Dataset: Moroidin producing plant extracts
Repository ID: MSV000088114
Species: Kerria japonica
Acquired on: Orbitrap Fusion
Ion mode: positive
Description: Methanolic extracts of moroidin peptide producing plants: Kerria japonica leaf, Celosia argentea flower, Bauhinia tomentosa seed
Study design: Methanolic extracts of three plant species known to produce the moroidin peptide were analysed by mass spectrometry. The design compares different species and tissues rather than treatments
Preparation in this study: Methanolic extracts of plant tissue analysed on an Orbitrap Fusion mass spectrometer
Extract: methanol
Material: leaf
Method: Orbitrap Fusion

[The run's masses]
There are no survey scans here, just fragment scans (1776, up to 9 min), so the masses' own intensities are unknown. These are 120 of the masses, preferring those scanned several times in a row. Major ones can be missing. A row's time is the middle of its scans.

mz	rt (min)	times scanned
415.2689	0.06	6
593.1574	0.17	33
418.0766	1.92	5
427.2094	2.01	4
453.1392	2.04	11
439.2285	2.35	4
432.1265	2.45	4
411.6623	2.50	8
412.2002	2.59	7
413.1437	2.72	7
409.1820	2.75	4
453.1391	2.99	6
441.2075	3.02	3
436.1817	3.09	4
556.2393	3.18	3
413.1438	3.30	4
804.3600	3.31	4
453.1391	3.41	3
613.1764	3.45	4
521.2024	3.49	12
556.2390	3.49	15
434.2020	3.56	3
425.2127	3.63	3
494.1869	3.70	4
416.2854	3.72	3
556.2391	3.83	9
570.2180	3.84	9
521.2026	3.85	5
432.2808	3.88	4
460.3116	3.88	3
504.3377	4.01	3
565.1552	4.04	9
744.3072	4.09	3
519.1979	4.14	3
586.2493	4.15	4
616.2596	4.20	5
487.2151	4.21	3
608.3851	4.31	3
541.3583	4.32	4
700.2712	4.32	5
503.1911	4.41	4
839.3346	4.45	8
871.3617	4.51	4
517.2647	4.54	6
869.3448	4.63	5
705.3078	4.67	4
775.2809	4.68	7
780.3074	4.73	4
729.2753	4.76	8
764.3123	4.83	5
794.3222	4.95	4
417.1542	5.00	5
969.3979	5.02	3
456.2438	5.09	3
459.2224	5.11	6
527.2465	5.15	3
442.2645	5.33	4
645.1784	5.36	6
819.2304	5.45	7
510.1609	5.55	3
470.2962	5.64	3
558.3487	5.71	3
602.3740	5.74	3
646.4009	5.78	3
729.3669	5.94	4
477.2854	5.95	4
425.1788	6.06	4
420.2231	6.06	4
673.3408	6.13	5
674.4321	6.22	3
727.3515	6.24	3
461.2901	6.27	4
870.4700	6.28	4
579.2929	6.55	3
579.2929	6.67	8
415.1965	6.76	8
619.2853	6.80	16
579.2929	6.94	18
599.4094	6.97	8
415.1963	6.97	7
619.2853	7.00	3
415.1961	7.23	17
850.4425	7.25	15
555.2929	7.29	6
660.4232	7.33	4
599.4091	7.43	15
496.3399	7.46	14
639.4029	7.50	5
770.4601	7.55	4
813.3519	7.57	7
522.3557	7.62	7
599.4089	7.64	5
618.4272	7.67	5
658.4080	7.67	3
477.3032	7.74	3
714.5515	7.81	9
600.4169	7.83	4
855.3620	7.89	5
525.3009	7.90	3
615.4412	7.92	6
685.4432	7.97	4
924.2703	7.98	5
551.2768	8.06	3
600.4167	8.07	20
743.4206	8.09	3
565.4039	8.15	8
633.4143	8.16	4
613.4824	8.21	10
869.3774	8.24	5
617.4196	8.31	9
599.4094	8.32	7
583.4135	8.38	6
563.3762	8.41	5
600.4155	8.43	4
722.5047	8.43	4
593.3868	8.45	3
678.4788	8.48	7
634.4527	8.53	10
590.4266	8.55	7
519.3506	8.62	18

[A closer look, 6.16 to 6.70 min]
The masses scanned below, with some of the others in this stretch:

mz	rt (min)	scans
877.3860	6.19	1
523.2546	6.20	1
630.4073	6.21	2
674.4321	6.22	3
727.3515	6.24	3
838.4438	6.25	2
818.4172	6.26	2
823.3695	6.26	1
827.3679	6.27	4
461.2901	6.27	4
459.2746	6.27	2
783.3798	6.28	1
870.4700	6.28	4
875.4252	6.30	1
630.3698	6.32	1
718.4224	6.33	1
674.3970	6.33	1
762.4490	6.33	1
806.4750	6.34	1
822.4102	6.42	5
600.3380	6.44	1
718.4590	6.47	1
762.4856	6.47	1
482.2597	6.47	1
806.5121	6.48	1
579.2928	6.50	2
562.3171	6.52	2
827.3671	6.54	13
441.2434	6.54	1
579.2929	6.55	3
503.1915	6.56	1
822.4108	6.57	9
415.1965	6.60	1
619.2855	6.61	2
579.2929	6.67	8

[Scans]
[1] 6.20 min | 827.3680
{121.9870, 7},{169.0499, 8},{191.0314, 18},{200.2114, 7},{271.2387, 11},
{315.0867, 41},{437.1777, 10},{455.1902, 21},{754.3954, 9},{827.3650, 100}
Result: Ion formula probably C38H60NaO18+.

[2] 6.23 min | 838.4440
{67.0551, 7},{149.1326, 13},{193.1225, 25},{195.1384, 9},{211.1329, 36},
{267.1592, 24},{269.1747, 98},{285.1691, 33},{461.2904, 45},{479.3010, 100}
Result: Ion formula probably C39H68NO18+.

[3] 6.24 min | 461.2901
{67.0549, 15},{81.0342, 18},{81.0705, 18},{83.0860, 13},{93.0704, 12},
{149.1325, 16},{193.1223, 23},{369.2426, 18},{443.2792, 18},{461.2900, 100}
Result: Neutral losses: H2O to 443.2792. Ion formula probably C27H41O6+.

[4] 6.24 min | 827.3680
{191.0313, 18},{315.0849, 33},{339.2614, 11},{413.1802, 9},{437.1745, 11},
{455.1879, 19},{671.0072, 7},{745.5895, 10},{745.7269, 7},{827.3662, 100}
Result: Ion formula probably C38H60NaO18+.

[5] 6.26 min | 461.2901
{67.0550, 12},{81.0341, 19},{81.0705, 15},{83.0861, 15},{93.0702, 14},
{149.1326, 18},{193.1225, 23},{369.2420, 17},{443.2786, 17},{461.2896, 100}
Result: Ion formula probably C27H41O6+.

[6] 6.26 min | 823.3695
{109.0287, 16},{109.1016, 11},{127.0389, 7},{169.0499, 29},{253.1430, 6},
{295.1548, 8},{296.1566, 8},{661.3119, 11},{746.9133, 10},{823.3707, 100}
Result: Ion C39H60NaO17+, likely [M+Na]+ of C39H60O17; structure open. Another ion of the same compound would help confirm this.

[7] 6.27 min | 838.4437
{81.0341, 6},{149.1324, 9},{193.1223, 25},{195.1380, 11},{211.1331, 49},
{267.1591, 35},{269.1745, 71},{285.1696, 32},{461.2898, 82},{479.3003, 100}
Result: Ion formula probably C39H68NO18+.

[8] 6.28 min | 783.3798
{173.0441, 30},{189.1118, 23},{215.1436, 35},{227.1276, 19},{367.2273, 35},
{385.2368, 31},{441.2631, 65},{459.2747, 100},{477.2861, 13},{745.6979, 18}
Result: Neutral losses: C12H20O10 to 459.2747. Ion formula probably C39H59O16+.

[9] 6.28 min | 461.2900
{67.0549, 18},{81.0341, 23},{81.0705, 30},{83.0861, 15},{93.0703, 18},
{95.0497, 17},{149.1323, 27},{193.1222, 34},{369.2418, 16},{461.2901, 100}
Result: Ion formula probably C27H41O6+.

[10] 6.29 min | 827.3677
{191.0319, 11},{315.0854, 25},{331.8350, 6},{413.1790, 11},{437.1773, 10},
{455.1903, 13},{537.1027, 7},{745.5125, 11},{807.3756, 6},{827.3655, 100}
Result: Ion formula probably C38H60NaO18+.

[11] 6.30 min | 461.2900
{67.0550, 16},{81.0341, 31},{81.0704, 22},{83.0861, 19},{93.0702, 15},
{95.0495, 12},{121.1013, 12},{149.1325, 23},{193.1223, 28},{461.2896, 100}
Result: Ion formula probably C27H41O6+.

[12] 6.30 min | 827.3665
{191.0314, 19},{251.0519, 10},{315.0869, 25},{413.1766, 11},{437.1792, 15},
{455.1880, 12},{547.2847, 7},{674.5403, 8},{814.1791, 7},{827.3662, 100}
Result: Ion formula probably C38H60NaO18+.

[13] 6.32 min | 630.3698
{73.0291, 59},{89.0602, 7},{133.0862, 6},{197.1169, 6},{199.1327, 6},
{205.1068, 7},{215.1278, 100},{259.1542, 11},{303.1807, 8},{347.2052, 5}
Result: Fragments with one fitting formula: 133.0862 C6H13O3+, 89.0602 C4H9O2+.

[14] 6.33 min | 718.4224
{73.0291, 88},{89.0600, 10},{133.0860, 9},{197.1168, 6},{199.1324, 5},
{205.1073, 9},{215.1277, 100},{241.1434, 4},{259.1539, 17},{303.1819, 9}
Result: Ion formula probably C32H64NO16+.

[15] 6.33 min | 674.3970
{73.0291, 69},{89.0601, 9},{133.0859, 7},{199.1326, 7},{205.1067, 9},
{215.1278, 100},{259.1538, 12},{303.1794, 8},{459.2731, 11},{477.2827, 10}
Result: Fragments with one fitting formula: 133.0859 C6H13O3+, 89.0601 C4H9O2+.

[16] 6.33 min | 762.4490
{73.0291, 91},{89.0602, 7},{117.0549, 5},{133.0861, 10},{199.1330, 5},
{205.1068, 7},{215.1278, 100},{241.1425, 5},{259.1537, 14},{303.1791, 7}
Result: Fragments with one fitting formula: 133.0861 C6H13O3+, 89.0602 C4H9O2+.

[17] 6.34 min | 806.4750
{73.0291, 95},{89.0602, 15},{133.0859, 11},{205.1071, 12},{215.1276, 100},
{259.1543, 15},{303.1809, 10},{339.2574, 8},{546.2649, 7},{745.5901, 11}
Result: Fragments with one fitting formula: 133.0859 C6H13O3+, 89.0602 C4H9O2+.

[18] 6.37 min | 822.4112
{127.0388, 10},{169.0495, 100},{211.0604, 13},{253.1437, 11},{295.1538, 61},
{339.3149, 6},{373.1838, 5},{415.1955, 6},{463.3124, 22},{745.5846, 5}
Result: Ion C38H64NO18+, likely [M+NH4]+ of C38H60O18; structure open.

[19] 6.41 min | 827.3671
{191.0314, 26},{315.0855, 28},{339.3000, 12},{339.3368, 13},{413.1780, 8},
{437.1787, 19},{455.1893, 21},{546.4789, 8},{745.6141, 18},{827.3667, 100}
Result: Ion formula probably C38H60NaO18+.

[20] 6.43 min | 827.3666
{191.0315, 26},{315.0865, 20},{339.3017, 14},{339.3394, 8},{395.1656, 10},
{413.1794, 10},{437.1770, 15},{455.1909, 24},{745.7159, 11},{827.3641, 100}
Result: Ion formula probably C38H60NaO18+.

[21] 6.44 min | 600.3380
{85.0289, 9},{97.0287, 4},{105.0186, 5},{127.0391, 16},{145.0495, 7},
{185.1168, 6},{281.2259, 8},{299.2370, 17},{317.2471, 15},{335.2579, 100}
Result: Ion formula probably C30H50NO11+.

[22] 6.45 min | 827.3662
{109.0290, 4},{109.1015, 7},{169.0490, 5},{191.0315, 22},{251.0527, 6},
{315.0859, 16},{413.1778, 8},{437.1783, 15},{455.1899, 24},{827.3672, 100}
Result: Ion C38H60NaO18+, likely [M+Na]+ of C38H60O18; structure open.

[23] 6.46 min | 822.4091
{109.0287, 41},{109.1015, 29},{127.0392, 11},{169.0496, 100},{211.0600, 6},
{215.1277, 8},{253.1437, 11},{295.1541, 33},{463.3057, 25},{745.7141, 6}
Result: Ion C38H64NO18+, likely [M+NH4]+ of C38H60O18; structure open.

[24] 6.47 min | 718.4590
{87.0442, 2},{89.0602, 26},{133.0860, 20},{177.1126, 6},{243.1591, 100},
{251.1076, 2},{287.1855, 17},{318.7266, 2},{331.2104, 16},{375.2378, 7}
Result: Ion C33H68NO15+, likely [M+NH4]+ of C33H64O15; structure open.

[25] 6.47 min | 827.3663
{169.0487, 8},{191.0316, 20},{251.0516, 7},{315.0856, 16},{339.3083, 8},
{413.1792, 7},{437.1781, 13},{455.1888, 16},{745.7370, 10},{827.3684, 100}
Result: Ion C38H60NaO18+, likely [M+Na]+ of C38H60O18; structure open.

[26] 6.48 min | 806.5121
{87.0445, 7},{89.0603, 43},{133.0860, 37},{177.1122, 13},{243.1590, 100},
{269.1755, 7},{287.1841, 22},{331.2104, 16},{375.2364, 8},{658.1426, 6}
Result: Fragments with one fitting formula: 133.0860 C6H13O3+, 87.0445 C4H7O2+.

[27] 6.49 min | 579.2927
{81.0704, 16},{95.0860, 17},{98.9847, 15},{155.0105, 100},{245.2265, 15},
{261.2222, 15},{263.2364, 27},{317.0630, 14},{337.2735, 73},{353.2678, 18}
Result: Ion formula probably C27H48O11P+.

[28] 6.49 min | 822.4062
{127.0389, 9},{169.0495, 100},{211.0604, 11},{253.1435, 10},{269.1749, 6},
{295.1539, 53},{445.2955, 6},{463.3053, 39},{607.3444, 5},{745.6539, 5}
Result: Fragments with one fitting formula: 169.0495 C8H9O4+, 127.0389 C6H7O3+.

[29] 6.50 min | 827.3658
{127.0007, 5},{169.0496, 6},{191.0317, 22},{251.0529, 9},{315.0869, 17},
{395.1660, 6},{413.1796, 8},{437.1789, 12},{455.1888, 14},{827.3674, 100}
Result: Ion C38H60NaO18+, likely [M+Na]+ of C38H60O18; structure open.

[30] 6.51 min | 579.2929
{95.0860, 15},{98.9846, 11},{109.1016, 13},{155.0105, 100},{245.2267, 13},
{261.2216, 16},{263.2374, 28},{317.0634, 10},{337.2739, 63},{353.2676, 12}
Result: Ion formula probably C27H48O11P+.

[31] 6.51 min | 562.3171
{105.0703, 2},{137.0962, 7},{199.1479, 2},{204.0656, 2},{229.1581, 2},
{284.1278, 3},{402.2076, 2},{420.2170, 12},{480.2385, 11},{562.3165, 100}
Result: Fragments with one fitting formula: 137.0962 C9H13O+, 105.0703 C8H9+.

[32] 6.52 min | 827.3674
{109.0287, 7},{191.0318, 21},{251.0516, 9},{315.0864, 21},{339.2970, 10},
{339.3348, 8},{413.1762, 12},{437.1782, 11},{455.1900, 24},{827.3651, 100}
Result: Ion formula probably C38H60NaO18+.

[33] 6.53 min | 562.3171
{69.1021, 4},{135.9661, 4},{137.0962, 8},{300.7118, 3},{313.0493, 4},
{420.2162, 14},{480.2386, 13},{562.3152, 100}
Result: Fragments with one fitting formula: 137.0962 C9H13O+. Ranked ion formulas (unconfirmed): C34H44NO6+ 0.17.

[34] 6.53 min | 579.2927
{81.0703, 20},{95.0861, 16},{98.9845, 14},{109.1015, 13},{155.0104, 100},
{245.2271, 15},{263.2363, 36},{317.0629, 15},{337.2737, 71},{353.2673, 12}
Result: Ion formula probably C27H48O11P+. Likely class: Glycerophospholipids.

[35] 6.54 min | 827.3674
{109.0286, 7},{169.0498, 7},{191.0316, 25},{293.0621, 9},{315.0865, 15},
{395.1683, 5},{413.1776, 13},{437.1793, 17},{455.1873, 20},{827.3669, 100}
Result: Ion C38H60NaO18+, likely [M+Na]+ of C38H60O18; structure open.

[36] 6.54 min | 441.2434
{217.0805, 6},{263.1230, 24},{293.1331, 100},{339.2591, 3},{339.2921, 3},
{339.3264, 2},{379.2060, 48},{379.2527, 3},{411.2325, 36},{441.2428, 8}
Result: Neutral losses: CH2O to 411.2325. Ranked ion formulas (unconfirmed): C20H42O6PS+ 0.08.

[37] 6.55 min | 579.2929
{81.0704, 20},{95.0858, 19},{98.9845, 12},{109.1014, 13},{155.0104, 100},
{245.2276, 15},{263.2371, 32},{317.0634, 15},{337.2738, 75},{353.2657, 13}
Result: Ion formula probably C27H48O11P+. Likely class: Glycerophospholipids.

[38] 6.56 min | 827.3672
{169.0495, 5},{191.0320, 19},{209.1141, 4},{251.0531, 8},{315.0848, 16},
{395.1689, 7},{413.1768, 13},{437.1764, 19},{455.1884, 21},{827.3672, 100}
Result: Ion C38H60NaO18+, likely [M+Na]+ of C38H60O18; structure open.

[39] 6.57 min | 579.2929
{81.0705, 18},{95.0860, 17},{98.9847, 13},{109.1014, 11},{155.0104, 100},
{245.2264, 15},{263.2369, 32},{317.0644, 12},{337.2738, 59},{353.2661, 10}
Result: Ion formula probably C27H48O11P+. Likely class: Glycerophospholipids.

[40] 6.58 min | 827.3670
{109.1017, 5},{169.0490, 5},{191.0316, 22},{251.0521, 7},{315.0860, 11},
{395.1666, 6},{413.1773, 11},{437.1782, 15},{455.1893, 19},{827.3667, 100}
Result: Ion C38H60NaO18+, likely [M+Na]+ of C38H60O18; structure open.

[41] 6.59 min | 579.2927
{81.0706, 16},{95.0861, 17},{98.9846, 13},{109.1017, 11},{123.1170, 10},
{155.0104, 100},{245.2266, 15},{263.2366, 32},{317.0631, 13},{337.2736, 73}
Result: Ion formula probably C27H48O11P+.

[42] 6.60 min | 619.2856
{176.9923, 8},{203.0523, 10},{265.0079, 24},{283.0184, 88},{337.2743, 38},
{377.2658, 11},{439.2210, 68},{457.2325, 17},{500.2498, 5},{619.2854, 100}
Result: Neutral losses: C6H10O5 to 457.2325. Tentatively the lipid LPI 18:2 (C27H49O12P, [M+Na]+).

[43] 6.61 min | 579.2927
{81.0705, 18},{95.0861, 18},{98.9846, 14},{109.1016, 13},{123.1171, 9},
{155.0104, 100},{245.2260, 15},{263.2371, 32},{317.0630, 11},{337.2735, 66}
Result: Ion formula probably C27H48O11P+.

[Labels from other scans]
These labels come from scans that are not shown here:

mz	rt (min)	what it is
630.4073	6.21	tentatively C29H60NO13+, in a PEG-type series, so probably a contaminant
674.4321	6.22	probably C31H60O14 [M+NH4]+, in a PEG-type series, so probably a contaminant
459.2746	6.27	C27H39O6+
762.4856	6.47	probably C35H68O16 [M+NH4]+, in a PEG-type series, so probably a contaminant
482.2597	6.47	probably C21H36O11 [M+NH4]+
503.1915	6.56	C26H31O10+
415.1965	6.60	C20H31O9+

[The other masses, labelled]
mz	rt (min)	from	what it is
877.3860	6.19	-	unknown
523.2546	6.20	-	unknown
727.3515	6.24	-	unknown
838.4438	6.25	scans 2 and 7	tentatively C39H68NO18+
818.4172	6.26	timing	probably [M+NH4]+ of the molecule that gives 823.3695 (C39H60O17)
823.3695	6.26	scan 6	probably C39H60O17 [M+Na]+
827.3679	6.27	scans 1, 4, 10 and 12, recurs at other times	tentatively C38H60NaO18+ (perhaps background, or a peak's tail)
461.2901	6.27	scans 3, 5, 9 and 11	tentatively C27H41O6+
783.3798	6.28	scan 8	tentatively C39H59O16+
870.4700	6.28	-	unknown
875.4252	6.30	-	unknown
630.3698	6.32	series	likely a PEG-type polymer or detergent, in a series with steps of C2H4O
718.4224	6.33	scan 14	tentatively C32H64NO16+, in a PEG-type series, so probably a contaminant
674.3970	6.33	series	likely a PEG-type polymer or detergent, in a series with steps of C2H4O
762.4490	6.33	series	likely a PEG-type polymer or detergent, in a series with steps of C2H4O
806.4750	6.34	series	likely a PEG-type polymer or detergent, in a series with steps of C2H4O
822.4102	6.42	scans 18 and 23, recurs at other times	probably C38H60O18 [M+NH4]+ (perhaps background, or a peak's tail)
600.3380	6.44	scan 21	tentatively C30H50NO11+
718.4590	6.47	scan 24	probably C33H64O15 [M+NH4]+, in a PEG-type series, so probably a contaminant
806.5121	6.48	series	likely a PEG-type polymer or detergent, in a series with steps of C2H4O
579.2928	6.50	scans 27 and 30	tentatively C27H48O11P+
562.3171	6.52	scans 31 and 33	unknown
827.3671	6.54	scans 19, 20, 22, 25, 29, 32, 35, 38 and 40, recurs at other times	probably C38H60O18 [M+Na]+ (perhaps background, or a peak's tail)
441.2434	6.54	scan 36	unknown
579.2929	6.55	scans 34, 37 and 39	tentatively C27H48O11P+
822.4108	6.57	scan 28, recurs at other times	unknown (perhaps background, or a peak's tail)
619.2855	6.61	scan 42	tentatively LPI 18:2, C27H49O12P [M+Na]+
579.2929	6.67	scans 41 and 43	tentatively C27H48O11P+

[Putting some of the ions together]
- At 6.26 min, 2 masses probably come from one molecule, C39H60O17: 823.3695 [M+Na]+ and 818.4172 [M+NH4]+.